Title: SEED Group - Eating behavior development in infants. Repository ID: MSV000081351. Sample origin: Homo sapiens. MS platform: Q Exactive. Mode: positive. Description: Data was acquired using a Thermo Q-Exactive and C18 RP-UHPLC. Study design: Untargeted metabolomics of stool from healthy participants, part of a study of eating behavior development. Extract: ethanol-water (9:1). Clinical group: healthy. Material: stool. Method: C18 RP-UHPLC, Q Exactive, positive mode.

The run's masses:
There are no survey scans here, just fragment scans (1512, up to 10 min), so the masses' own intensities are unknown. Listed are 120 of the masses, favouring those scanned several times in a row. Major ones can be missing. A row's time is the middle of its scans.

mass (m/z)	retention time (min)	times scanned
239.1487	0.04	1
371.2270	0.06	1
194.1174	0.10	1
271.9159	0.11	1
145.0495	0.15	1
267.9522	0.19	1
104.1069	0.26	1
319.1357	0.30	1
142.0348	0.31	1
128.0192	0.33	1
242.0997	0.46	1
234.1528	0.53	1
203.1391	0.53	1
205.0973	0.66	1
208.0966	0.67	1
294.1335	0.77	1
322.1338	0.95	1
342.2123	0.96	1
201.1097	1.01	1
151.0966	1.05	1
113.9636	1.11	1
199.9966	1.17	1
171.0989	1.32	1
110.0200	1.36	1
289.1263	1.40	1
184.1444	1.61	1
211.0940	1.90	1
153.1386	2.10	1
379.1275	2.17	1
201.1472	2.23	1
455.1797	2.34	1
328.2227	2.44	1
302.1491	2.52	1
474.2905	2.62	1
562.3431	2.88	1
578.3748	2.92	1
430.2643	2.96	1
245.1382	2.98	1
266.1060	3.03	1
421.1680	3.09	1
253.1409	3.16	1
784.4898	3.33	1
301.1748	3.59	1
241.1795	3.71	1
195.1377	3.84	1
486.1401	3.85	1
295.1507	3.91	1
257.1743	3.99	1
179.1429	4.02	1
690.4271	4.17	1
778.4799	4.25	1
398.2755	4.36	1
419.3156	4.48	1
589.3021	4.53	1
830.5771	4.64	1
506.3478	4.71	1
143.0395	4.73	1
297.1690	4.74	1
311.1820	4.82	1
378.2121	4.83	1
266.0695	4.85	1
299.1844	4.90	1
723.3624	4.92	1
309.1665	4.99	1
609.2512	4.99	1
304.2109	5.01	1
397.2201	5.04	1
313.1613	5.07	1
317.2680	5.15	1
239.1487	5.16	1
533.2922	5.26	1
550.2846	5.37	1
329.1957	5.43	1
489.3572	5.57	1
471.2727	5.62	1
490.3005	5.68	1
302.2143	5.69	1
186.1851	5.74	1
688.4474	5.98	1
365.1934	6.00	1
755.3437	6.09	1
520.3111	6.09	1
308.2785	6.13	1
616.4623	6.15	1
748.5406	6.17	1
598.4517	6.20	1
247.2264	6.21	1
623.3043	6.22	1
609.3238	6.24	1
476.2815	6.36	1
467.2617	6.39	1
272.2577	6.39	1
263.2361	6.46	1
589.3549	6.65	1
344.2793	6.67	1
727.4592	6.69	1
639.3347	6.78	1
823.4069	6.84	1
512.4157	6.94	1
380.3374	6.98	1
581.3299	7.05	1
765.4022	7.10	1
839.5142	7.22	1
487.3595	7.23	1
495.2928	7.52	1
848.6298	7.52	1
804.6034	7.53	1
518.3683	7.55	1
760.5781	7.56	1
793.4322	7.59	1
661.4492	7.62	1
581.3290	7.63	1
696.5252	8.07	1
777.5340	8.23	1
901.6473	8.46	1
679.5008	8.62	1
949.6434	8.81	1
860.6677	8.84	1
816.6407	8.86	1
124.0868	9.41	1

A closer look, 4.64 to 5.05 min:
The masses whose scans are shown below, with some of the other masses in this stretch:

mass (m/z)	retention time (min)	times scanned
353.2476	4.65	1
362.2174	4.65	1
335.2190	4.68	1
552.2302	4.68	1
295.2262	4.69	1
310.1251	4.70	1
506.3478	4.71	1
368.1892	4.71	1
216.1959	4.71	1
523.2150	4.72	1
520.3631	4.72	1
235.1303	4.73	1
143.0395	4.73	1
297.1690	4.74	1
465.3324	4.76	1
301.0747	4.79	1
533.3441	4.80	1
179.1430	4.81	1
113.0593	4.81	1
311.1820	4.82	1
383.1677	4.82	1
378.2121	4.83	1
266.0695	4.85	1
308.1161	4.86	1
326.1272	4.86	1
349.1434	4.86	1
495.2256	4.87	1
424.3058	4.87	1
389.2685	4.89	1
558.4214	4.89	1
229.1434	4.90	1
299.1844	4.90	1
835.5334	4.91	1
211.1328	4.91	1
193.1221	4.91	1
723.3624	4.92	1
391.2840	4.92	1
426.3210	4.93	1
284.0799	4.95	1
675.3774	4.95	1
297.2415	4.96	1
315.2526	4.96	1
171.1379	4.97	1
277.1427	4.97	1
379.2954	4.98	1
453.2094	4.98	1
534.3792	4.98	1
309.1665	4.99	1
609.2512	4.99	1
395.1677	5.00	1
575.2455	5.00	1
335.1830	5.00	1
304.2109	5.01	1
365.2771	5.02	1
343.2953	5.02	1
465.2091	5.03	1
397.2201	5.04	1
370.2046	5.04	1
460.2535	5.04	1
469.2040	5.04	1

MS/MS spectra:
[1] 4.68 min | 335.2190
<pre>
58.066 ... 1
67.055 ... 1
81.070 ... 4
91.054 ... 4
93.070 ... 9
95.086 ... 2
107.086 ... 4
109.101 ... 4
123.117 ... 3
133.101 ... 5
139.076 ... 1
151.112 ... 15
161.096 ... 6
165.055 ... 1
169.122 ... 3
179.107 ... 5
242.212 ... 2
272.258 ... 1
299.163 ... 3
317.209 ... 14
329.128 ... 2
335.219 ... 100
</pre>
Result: Ion C18H32NaO4+, likely [M+Na]+ of C18H32O4; structure open. (p = 0.95).
Annotated peaks: m/z 67.055 C5H7+ | m/z 81.070 C6H9+ | m/z 91.054 C7H7+ | m/z 93.070 C7H9+ | m/z 95.086 C7H11+ | m/z 107.086 C8H11+ | m/z 109.101 C8H13+ | m/z 123.117 C9H15+ | m/z 139.076 C8H11O2+ | m/z 151.112 C10H15O+ | m/z 161.096 C11H13O+ | m/z 169.122 C10H17O2+ | m/z 179.107 C11H15O2+ | m/z 317.209 C18H30NaO3+ | m/z 335.219 C18H32NaO4+ precursor

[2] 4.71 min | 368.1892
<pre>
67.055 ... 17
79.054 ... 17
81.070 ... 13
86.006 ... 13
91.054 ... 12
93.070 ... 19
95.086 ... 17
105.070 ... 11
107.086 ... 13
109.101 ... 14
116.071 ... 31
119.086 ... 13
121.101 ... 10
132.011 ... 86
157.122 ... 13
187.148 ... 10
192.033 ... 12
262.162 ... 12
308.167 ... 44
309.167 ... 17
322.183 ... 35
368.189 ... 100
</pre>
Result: Ion C19H30NO4S+, likely [M+H]+ of C19H29NO4S; structure open. (p = 0.91).
Annotated peaks: m/z 67.055 C5H7+ | m/z 79.054 C6H7+ | m/z 81.070 C6H9+ | m/z 86.006 C3H4NS+ | m/z 91.054 C7H7+ | m/z 93.070 C7H9+ | m/z 95.086 C7H11+ | m/z 105.070 C8H9+ | m/z 107.086 C8H11+ | m/z 109.101 C8H13+ | m/z 116.071 C5H10NO2+ | m/z 119.086 C9H11+ | m/z 121.101 C9H13+ | m/z 132.011 C4H6NO2S+ | m/z 157.122 C9H17O2+ | m/z 187.148 C14H19+ | m/z 192.033 C6H10NO4S+ | m/z 262.162 C16H24NS+ | m/z 308.167 C17H26NO2S+ | m/z 322.183 C18H28NO2S+ | m/z 368.189 C19H30NO4S+ precursor

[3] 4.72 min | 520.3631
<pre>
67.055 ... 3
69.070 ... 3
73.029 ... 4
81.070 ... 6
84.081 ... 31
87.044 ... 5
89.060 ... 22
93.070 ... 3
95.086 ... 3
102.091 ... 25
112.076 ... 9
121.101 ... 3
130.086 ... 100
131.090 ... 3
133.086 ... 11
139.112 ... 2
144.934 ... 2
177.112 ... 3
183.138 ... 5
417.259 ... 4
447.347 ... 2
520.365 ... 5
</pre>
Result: Tentative composition C30H50NO6+. (p = 0.87).
Annotated peaks: m/z 81.070 C6H9+ | m/z 84.081 C5H10N+ | m/z 87.044 C4H7O2+ | m/z 102.091 C5H12NO+ | m/z 112.076 C6H10NO+ | m/z 130.086 C6H12NO2+ | m/z 183.138 C11H19O2+ | m/z 520.365 C30H50NO6+ precursor

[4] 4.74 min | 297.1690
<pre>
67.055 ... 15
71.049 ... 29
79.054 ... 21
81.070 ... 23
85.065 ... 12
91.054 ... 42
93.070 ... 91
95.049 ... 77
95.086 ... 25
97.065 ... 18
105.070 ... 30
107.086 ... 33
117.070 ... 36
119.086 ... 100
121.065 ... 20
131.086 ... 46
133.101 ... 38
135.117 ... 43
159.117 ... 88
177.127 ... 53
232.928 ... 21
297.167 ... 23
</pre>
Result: Formula only (level 4): ion C16H25O5+; adduct uncertain.
Annotated peaks: m/z 67.055 C5H7+ | m/z 71.049 C4H7O+ | m/z 79.054 C6H7+ | m/z 81.070 C6H9+ | m/z 85.065 C5H9O+ | m/z 91.054 C7H7+ | m/z 93.070 C7H9+ | m/z 95.049 C6H7O+ | m/z 95.086 C7H11+ | m/z 97.065 C6H9O+ | m/z 105.070 C8H9+ | m/z 107.086 C8H11+ | m/z 117.070 C9H9+ | m/z 119.086 C9H11+ | m/z 121.065 C8H9O+ | m/z 131.086 C10H11+ | m/z 135.117 C10H15+ | m/z 159.117 C12H15+ | m/z 177.127 C12H17O+ | m/z 297.167 C16H25O5+ precursor

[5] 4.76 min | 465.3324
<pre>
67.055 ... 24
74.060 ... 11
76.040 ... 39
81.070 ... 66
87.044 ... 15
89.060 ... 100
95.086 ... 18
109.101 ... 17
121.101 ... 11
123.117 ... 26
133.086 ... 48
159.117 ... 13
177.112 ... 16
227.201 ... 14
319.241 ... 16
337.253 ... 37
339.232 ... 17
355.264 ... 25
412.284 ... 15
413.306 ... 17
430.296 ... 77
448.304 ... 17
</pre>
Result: Ion C26H45N2O5+, likely [M+NH4]+ of C26H41NO5; structure open. (p = 0.86). Likely class: Steroids and steroid derivatives. A better scan would help confirm this.
Ranked candidates for C26H41NO5 [M+NH4]+: 7-oxo-glycolithocholate, CC(CCC(=O)NCC(=O)O)C1CCC2C3C(=O)CC4CC(O)CCC4(C)C3CCC12C (0.38) | other (0.62)
Annotated peaks: m/z 67.055 C5H7+ | m/z 74.060 C3H8NO+ | m/z 76.040 C2H6NO2+ | m/z 81.070 C6H9+ | m/z 87.044 C4H7O2+ | m/z 95.086 C7H11+ | m/z 109.101 C8H13+ | m/z 121.101 C9H13+ | m/z 123.117 C9H15+ | m/z 159.117 C12H15+ | m/z 227.201 C14H27O2+ | m/z 319.241 C24H31+ | m/z 337.253 C24H33O+ | m/z 339.232 C23H31O2+ | m/z 355.264 C24H35O2+ | m/z 412.284 C26H38NO3+ | m/z 430.296 C26H40NO4+ | m/z 448.304 C26H42NO5+

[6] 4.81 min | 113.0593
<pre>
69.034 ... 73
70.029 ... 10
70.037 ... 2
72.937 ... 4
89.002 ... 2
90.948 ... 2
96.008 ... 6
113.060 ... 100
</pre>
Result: Tentative composition C6H9O2+. The call may need more than this one scan. (p = 0.78).
Ranked candidates for C6H10O3 [M+H-H2O]+: (Hydroxyethyl)methacrylate, C=C(C)C(=O)OCCO (0.50) | other (0.50)
Annotated peaks: m/z 69.034 C4H5O+ | m/z 113.060 C6H9O2+ precursor

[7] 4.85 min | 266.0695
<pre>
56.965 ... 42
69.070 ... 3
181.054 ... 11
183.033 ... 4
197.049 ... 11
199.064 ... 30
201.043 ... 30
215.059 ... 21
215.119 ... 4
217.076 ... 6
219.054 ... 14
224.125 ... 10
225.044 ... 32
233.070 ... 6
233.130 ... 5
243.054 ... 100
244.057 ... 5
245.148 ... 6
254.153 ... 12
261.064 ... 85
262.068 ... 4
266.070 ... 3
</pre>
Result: Likely metal adduct ion. (p = 0.73)

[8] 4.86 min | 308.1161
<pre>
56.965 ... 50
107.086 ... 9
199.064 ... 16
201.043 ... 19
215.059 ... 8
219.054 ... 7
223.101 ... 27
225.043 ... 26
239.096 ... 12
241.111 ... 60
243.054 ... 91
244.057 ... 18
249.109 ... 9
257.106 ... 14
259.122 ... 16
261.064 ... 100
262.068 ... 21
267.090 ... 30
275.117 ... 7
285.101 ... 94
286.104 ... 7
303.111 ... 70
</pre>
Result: Likely metal adduct ion. (p = 0.64)

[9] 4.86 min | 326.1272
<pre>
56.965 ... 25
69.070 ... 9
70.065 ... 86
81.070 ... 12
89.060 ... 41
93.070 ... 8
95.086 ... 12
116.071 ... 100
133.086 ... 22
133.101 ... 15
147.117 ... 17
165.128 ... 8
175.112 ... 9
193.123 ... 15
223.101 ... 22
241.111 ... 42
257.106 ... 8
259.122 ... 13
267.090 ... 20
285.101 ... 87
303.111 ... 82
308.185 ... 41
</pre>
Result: Fragments with one fitting formula: 165.128 C11H17O+, 147.117 C11H15+, 116.071 C5H10NO2+, 95.086 C7H11+, 93.070 C7H9+, 89.060 C4H9O2+, 81.070 C6H9+, 70.065 C4H8N+, 69.070 C5H9+.

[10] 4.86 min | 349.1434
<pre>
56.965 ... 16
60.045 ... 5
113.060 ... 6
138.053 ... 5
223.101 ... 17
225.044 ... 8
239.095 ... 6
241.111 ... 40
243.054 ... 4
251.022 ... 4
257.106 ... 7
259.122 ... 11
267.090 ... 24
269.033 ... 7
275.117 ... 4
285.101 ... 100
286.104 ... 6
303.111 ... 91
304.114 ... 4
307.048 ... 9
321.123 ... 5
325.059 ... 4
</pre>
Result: Tentative composition C17H26NaO4S+. This ion alone may not settle the call. Some main peaks are unassigned, so the spectrum may be mixed.

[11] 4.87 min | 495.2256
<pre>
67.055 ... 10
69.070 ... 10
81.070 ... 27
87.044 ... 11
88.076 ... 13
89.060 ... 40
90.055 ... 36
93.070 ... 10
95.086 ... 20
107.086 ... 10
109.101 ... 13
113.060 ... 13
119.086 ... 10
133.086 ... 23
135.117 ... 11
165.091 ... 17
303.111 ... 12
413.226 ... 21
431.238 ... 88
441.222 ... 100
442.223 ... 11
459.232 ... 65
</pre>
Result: Fragments with one fitting formula: 135.117 C10H15+, 119.086 C9H11+, 113.060 C6H9O2+, 109.101 C8H13+, 107.086 C8H11+, 95.086 C7H11+, 93.070 C7H9+, 90.055 C3H8NO2+, 89.060 C4H9O2+, 88.076 C4H10NO+, 87.044 C4H7O2+, 81.070 C6H9+, 69.070 C5H9+, 67.055 C5H7+.

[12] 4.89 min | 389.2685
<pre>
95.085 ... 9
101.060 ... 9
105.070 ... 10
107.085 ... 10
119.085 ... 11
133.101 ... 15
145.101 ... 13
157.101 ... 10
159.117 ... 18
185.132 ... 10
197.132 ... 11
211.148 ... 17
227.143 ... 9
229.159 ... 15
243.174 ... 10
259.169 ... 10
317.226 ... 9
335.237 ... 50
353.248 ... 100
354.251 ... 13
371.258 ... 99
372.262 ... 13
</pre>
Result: [M+H-2H2O]+, C24H40O6, C(CC(C)C1CCC2C3C(O)C(O)C4CC(O)CCC4(C)C3CC(O)C12C)C(=O)O, 3alpha,6beta,7beta,12alpha-Tetrahydroxy-5beta-cholan-24-oic Acid [level 2] No standard was run, so an isomer is possible. Class: Lipids and lipid-like molecules / Steroids and steroid derivatives.
Annotated peaks: m/z 95.085 C7H11+ | m/z 105.070 C8H9+ | m/z 107.085 C8H11+ | m/z 119.085 C9H11+ | m/z 145.101 C11H13+ | m/z 157.101 C12H13+ | m/z 159.117 C12H15+ | m/z 185.132 C14H17+ | m/z 197.132 C15H17+ | m/z 211.148 C16H19+ | m/z 227.143 C16H19O+ | m/z 229.159 C16H21O+ | m/z 259.169 C17H23O2+ | m/z 317.226 C24H29+ | m/z 335.237 C24H31O+ | m/z 353.248 C24H33O2+ | m/z 371.258 C24H35O3+

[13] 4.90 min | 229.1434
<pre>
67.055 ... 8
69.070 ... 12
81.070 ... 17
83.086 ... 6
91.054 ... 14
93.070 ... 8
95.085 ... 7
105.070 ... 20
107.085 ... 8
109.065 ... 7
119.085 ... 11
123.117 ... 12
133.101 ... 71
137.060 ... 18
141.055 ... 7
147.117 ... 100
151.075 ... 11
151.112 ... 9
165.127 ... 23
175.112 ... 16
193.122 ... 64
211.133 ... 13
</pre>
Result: Likely the lipid FA 12:2;O2 (C12H20O4, [M+H]+). (p = 0.72).
Annotated peaks: m/z 67.055 C5H7+ | m/z 69.070 C5H9+ | m/z 81.070 C6H9+ | m/z 83.086 C6H11+ | m/z 91.054 C7H7+ | m/z 93.070 C7H9+ | m/z 95.085 C7H11+ | m/z 105.070 C8H9+ | m/z 107.085 C8H11+ | m/z 109.065 C7H9O+ | m/z 119.085 C9H11+ | m/z 123.117 C9H15+ | m/z 141.055 C7H9O3+ | m/z 147.117 C11H15+ | m/z 151.075 C9H11O2+ | m/z 151.112 C10H15O+ | m/z 165.127 C11H17O+ | m/z 175.112 C12H15O+ | m/z 193.122 C12H17O2+ | m/z 211.133 C12H19O3+

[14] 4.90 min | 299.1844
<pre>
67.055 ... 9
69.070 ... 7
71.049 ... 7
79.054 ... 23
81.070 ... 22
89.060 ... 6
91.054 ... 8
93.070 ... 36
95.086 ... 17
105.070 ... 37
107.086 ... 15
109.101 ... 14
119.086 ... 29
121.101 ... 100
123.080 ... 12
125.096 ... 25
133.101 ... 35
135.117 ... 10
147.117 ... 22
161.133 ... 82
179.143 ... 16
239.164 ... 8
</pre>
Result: Ion C16H27O5+, likely [M+H]+ of C16H26O5; structure open. (p = 0.75).
Annotated peaks: m/z 67.055 C5H7+ | m/z 69.070 C5H9+ | m/z 71.049 C4H7O+ | m/z 79.054 C6H7+ | m/z 81.070 C6H9+ | m/z 89.060 C4H9O2+ | m/z 91.054 C7H7+ | m/z 93.070 C7H9+ | m/z 95.086 C7H11+ | m/z 105.070 C8H9+ | m/z 107.086 C8H11+ | m/z 109.101 C8H13+ | m/z 119.086 C9H11+ | m/z 121.101 C9H13+ | m/z 123.080 C8H11O+ | m/z 125.096 C8H13O+ | m/z 135.117 C10H15+ | m/z 147.117 C11H15+ | m/z 161.133 C12H17+ | m/z 179.143 C12H19O+ | m/z 239.164 C14H23O3+

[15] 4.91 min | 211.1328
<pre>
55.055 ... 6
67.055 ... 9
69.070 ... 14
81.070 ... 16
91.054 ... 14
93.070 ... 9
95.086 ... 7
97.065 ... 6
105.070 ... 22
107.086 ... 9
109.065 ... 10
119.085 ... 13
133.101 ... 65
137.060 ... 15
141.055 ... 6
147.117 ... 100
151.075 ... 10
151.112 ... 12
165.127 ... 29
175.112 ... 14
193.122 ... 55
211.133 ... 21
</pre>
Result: Appears at about the same time as scan 13, and the two masses fit one molecule, C12H20O4, as [M+H]+ there and [M+H-H2O]+ here. From this scan alone: [M+H]+ of C12H18O3, probably Jasmonic acid, CCC=CCC1C(=O)CCC1CC(=O)O. (p = 0.80).
Ranked candidates for C12H18O3 [M+H]+: Jasmonic acid, CCC=CCC1C(=O)CCC1CC(=O)O (0.80) | other (0.20)
Annotated peaks: m/z 55.055 C4H7+ from *C=CCC | m/z 67.055 C5H7+ | m/z 69.070 C5H9+ from *CC=CCC | m/z 81.070 C6H9+ | m/z 91.054 C7H7+ | m/z 93.070 C7H9+ | m/z 95.086 C7H11+ | m/z 97.065 C6H9O+ | m/z 105.070 C8H9+ | m/z 107.086 C8H11+ | m/z 109.065 C7H9O+ | m/z 119.085 C9H11+ | m/z 137.060 C8H9O2+ | m/z 141.055 C7H9O3+ from *C1C(=O)CCC1CC(=O)O | m/z 147.117 C11H15+ | m/z 151.075 C9H11O2+ | m/z 151.112 C10H15O+ from *C1CCC(=O)C1CC=CCC | m/z 165.127 C11H17O+ | m/z 175.112 C12H15O+ | m/z 193.122 C12H17O2+ | m/z 211.133 C12H19O3+ precursor

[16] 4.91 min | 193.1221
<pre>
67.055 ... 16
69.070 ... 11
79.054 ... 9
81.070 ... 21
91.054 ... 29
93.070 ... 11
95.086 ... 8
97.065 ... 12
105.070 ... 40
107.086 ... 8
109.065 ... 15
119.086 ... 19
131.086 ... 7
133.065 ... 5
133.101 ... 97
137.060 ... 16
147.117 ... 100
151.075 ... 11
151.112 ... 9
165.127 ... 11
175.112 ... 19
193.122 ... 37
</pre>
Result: Comes out with scan 13, and together they fit one molecule, C12H20O4, as [M+H]+ there and [M+H-2H2O]+ here. The ion is then C12H17O2+.
Annotated peaks: m/z 67.055 C5H7+ | m/z 69.070 C5H9+ | m/z 79.054 C6H7+ | m/z 81.070 C6H9+ | m/z 91.054 C7H7+ | m/z 93.070 C7H9+ | m/z 95.086 C7H11+ | m/z 97.065 C6H9O+ | m/z 105.070 C8H9+ | m/z 107.086 C8H11+ | m/z 109.065 C7H9O+ | m/z 119.086 C9H11+ | m/z 131.086 C10H11+ | m/z 133.065 C9H9O+ | m/z 137.060 C8H9O2+ | m/z 147.117 C11H15+ | m/z 151.075 C9H11O2+ | m/z 151.112 C10H15O+ | m/z 165.127 C11H17O+ | m/z 175.112 C12H15O+ | m/z 193.122 C12H17O2+ precursor

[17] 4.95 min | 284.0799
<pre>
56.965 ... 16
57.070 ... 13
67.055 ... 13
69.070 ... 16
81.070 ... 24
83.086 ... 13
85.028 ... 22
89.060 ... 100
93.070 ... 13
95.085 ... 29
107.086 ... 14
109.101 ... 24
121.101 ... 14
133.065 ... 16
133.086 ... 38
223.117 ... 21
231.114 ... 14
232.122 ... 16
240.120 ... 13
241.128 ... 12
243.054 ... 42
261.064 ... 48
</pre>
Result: Fragments with one fitting formula: 121.101 C9H13+, 109.101 C8H13+, 107.086 C8H11+, 95.085 C7H11+, 93.070 C7H9+, 89.060 C4H9O2+, 85.028 C4H5O2+, 83.086 C6H11+, 81.070 C6H9+, 69.070 C5H9+, 67.055 C5H7+, 57.070 C4H9+.

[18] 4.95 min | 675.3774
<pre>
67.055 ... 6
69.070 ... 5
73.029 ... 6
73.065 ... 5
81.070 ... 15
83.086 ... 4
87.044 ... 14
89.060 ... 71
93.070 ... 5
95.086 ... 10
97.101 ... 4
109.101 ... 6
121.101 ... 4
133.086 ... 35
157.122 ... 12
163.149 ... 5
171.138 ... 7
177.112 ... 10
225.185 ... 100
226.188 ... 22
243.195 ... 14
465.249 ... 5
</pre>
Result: Tentative composition C28H60NaO16+. This ion alone may not settle the call. (p = 0.52).
Annotated peaks: m/z 67.055 C5H7+ | m/z 69.070 C5H9+ | m/z 73.029 C3H5O2+ | m/z 73.065 C4H9O+ | m/z 81.070 C6H9+ | m/z 83.086 C6H11+ | m/z 87.044 C4H7O2+ | m/z 89.060 C4H9O2+ | m/z 93.070 C7H9+ | m/z 95.086 C7H11+ | m/z 97.101 C7H13+ | m/z 109.101 C8H13+ | m/z 121.101 C9H13+ | m/z 157.122 C9H17O2+ | m/z 163.149 C12H19+ | m/z 171.138 C10H19O2+ | m/z 177.112 C8H17O4+ | m/z 225.185 C14H25O2+ | m/z 243.195 C14H27O3+

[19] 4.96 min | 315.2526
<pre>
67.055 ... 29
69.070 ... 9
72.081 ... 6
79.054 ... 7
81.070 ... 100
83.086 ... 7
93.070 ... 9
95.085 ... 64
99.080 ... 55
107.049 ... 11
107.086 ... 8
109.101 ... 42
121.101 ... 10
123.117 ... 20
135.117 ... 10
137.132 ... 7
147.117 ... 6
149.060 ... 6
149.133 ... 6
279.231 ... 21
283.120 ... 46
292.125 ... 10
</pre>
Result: Ion C18H35O4+, likely [M+H]+ of C18H34O4; structure open. (p = 0.79). Likely class: Fatty Acyls.
Annotated peaks: m/z 67.055 C5H7+ | m/z 69.070 C5H9+ | m/z 79.054 C6H7+ | m/z 81.070 C6H9+ | m/z 83.086 C6H11+ | m/z 93.070 C7H9+ | m/z 95.085 C7H11+ | m/z 99.080 C6H11O+ | m/z 107.049 C7H7O+ | m/z 107.086 C8H11+ | m/z 109.101 C8H13+ | m/z 121.101 C9H13+ | m/z 123.117 C9H15+ | m/z 135.117 C10H15+ | m/z 137.132 C10H17+ | m/z 147.117 C11H15+ | m/z 149.133 C11H17+ | m/z 279.231 C18H31O2+

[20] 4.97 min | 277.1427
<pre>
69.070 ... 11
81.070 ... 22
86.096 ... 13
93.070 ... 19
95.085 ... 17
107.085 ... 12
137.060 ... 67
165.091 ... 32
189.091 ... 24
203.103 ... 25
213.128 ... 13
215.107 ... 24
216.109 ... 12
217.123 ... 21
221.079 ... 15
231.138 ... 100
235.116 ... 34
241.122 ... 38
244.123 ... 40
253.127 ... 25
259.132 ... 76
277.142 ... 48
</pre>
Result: Ion C16H21O4+; neutral C16H20O4, RDBE 7; structure open.
Annotated peaks: m/z 69.070 C5H9+ | m/z 81.070 C6H9+ | m/z 93.070 C7H9+ | m/z 95.085 C7H11+ | m/z 107.085 C8H11+ | m/z 137.060 C8H9O2+ | m/z 165.091 C10H13O2+ | m/z 189.091 C12H13O2+ | m/z 213.128 C15H17O+ | m/z 215.107 C14H15O2+ | m/z 217.123 C14H17O2+ | m/z 231.138 C15H19O2+ | m/z 241.122 C16H17O2+ | m/z 259.132 C16H19O3+ | m/z 277.142 C16H21O4+ precursor

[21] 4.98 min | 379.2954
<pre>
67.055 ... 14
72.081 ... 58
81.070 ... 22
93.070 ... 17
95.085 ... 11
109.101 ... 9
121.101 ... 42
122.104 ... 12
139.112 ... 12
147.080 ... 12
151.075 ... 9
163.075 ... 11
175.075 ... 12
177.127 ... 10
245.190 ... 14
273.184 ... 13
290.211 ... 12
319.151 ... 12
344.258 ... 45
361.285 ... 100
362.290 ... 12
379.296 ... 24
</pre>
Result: Ion C22H39N2O3+, likely [M+H]+ of C22H38N2O3; structure open. (p = 0.75).
Annotated peaks: m/z 67.055 C5H7+ | m/z 72.081 C4H10N+ | m/z 81.070 C6H9+ | m/z 93.070 C7H9+ | m/z 95.085 C7H11+ | m/z 109.101 C8H13+ | m/z 121.101 C9H13+ | m/z 139.112 C9H15O+ | m/z 147.080 C10H11O+ | m/z 151.075 C9H11O2+ | m/z 163.075 C10H11O2+ | m/z 175.075 C11H11O2+ | m/z 177.127 C12H17O+ | m/z 245.190 C17H25O+ | m/z 290.211 C18H28NO2+ | m/z 344.258 C22H34NO2+ | m/z 361.285 C22H37N2O2+ | m/z 379.296 C22H39N2O3+ precursor

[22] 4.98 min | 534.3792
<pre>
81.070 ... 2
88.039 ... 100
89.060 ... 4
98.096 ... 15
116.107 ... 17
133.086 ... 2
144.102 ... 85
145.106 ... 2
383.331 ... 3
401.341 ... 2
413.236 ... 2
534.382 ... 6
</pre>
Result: Tentative composition C31H52NO6+. (p = 0.58).
Annotated peaks: m/z 88.039 C3H6NO2+ | m/z 98.096 C6H12N+ | m/z 116.107 C6H14NO+ | m/z 144.102 C7H14NO2+ | m/z 534.382 C31H52NO6+ precursor

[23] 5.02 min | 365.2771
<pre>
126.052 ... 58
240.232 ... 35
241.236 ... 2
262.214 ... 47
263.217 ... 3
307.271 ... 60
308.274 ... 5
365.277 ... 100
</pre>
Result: Lauramidopropyl betaine, CCCCCCCCCCCC(=O)NCCC[N+](C)(C)CC(=O)[O-] or a close isomer (C19H38N2O3, [M+Na]+). (p = 0.94). Likely class: Carboxylic acids and derivatives.
Annotated peaks: m/z 126.052 C4H9NNaO2+ | m/z 240.232 C15H30NO+ | m/z 262.214 C15H29NNaO+ | m/z 307.271 C17H36N2NaO+ | m/z 365.277 C19H38N2NaO3+ precursor

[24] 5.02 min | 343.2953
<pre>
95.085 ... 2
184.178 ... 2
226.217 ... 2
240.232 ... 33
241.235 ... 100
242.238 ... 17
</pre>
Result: Elutes with scan 23, and together they fit one molecule, C19H38N2O3, as [M+Na]+ there and [M+H]+ here. So this ion is probably C19H39N2O3+.

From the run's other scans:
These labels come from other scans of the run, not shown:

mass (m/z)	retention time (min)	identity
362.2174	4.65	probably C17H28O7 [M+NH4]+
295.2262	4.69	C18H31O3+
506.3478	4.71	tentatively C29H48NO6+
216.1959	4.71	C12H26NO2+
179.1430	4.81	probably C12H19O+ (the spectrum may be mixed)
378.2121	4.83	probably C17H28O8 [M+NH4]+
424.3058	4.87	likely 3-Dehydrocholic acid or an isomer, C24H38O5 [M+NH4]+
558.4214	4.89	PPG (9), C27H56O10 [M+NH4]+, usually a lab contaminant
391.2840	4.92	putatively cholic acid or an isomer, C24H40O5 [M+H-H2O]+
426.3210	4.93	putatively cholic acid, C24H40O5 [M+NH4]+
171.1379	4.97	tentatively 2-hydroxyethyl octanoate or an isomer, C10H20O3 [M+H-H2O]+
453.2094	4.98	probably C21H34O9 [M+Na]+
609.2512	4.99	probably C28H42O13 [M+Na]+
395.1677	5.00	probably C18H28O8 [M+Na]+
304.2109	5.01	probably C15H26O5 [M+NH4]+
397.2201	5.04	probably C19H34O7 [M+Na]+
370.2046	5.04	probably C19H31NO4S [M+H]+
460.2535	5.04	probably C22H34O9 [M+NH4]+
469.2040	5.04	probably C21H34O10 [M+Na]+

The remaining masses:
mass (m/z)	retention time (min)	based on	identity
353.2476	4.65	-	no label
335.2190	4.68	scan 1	probably C18H32O4 [M+Na]+
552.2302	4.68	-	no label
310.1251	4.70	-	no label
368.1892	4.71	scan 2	probably C19H29NO4S [M+H]+
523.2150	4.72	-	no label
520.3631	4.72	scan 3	tentatively C30H50NO6+
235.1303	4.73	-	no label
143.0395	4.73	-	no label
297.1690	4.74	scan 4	C16H25O5+
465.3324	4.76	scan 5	probably C26H41NO5 [M+NH4]+
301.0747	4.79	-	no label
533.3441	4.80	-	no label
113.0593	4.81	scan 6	tentatively C6H9O2+
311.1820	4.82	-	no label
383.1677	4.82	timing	probably [M+Na]+ of the molecule that gives 378.2121 (C17H28O8)
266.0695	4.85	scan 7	probably a metal adduct ion
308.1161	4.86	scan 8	probably a metal adduct ion
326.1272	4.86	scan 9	no label
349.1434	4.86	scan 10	tentatively C17H26NaO4S+ (the spectrum may be mixed)
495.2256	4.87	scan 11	no label
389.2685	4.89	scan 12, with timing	putatively 3alpha,6beta,7beta,12alpha-Tetrahydroxy-5beta-cholan-24-oic Acid, C24H40O6 [M+H-2H2O]+, though it may just be [M+H-H2O]+ of the molecule that gives 424.3058 (likely 3-Dehydrocholic acid or an isomer)
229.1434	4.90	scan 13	likely FA 12:2;O2, C12H20O4 [M+H]+
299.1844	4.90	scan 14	probably C16H26O5 [M+H]+
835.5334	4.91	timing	probably [2M+Na]+ of the molecule that gives 424.3058 (likely 3-Dehydrocholic acid or an isomer)
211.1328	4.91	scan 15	likely Jasmonic acid, C12H18O3 [M+H]+
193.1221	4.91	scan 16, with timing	probably [M+H-H2O]+ of the molecule that gives 211.1328 (likely Jasmonic acid)
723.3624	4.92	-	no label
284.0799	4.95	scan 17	no label
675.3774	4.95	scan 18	tentatively C28H60NaO16+
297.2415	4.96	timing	probably [M+H-H2O]+ of the molecule that gives 315.2526 (C18H34O4)
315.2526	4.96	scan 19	probably C18H34O4 [M+H]+
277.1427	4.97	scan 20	C16H21O4+
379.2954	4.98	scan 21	probably C22H38N2O3 [M+H]+
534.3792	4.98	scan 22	tentatively C31H52NO6+
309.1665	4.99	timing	probably [M+Na]+ of the molecule that gives 304.2109 (C15H26O5)
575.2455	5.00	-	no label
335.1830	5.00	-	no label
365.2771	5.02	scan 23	Lauramidopropyl betaine or an isomer, C19H38N2O3 [M+Na]+, usually a lab contaminant
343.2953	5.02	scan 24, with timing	probably [M+H]+ of the molecule that gives 365.2771 (Lauramidopropyl betaine or an isomer), usually a lab contaminant
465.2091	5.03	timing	probably [M+Na]+ of the molecule that gives 460.2535 (C22H34O9)

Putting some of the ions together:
- At 4.83 min, 2 masses probably come from one molecule, C17H28O8: 378.2121 [M+NH4]+ and 383.1677 [M+Na]+.
- At 4.87 min, 2 masses probably come from one molecule, likely 3-Dehydrocholic acid or an isomer (C24H38O5): 424.3058 [M+NH4]+ and 835.5334 [2M+Na]+.
- At 4.91 min, 2 masses probably come from one molecule, likely Jasmonic acid (C12H18O3): 211.1328 [M+H]+ and 193.1221 [M+H-H2O]+.
- At 4.96 min, 2 masses probably come from one molecule, C18H34O4: 315.2526 [M+H]+ and 297.2415 [M+H-H2O]+.
- At 5.01 min, 2 masses probably come from one molecule, C15H26O5: 304.2109 [M+NH4]+ and 309.1665 [M+Na]+.
- At 5.02 min, 2 masses probably come from one molecule, Lauramidopropyl betaine or an isomer (C19H38N2O3), usually a lab contaminant: 365.2771 [M+Na]+ and 343.2953 [M+H]+.
- At 5.04 min, 2 masses probably come from one molecule, C22H34O9: 460.2535 [M+NH4]+ and 465.2091 [M+Na]+.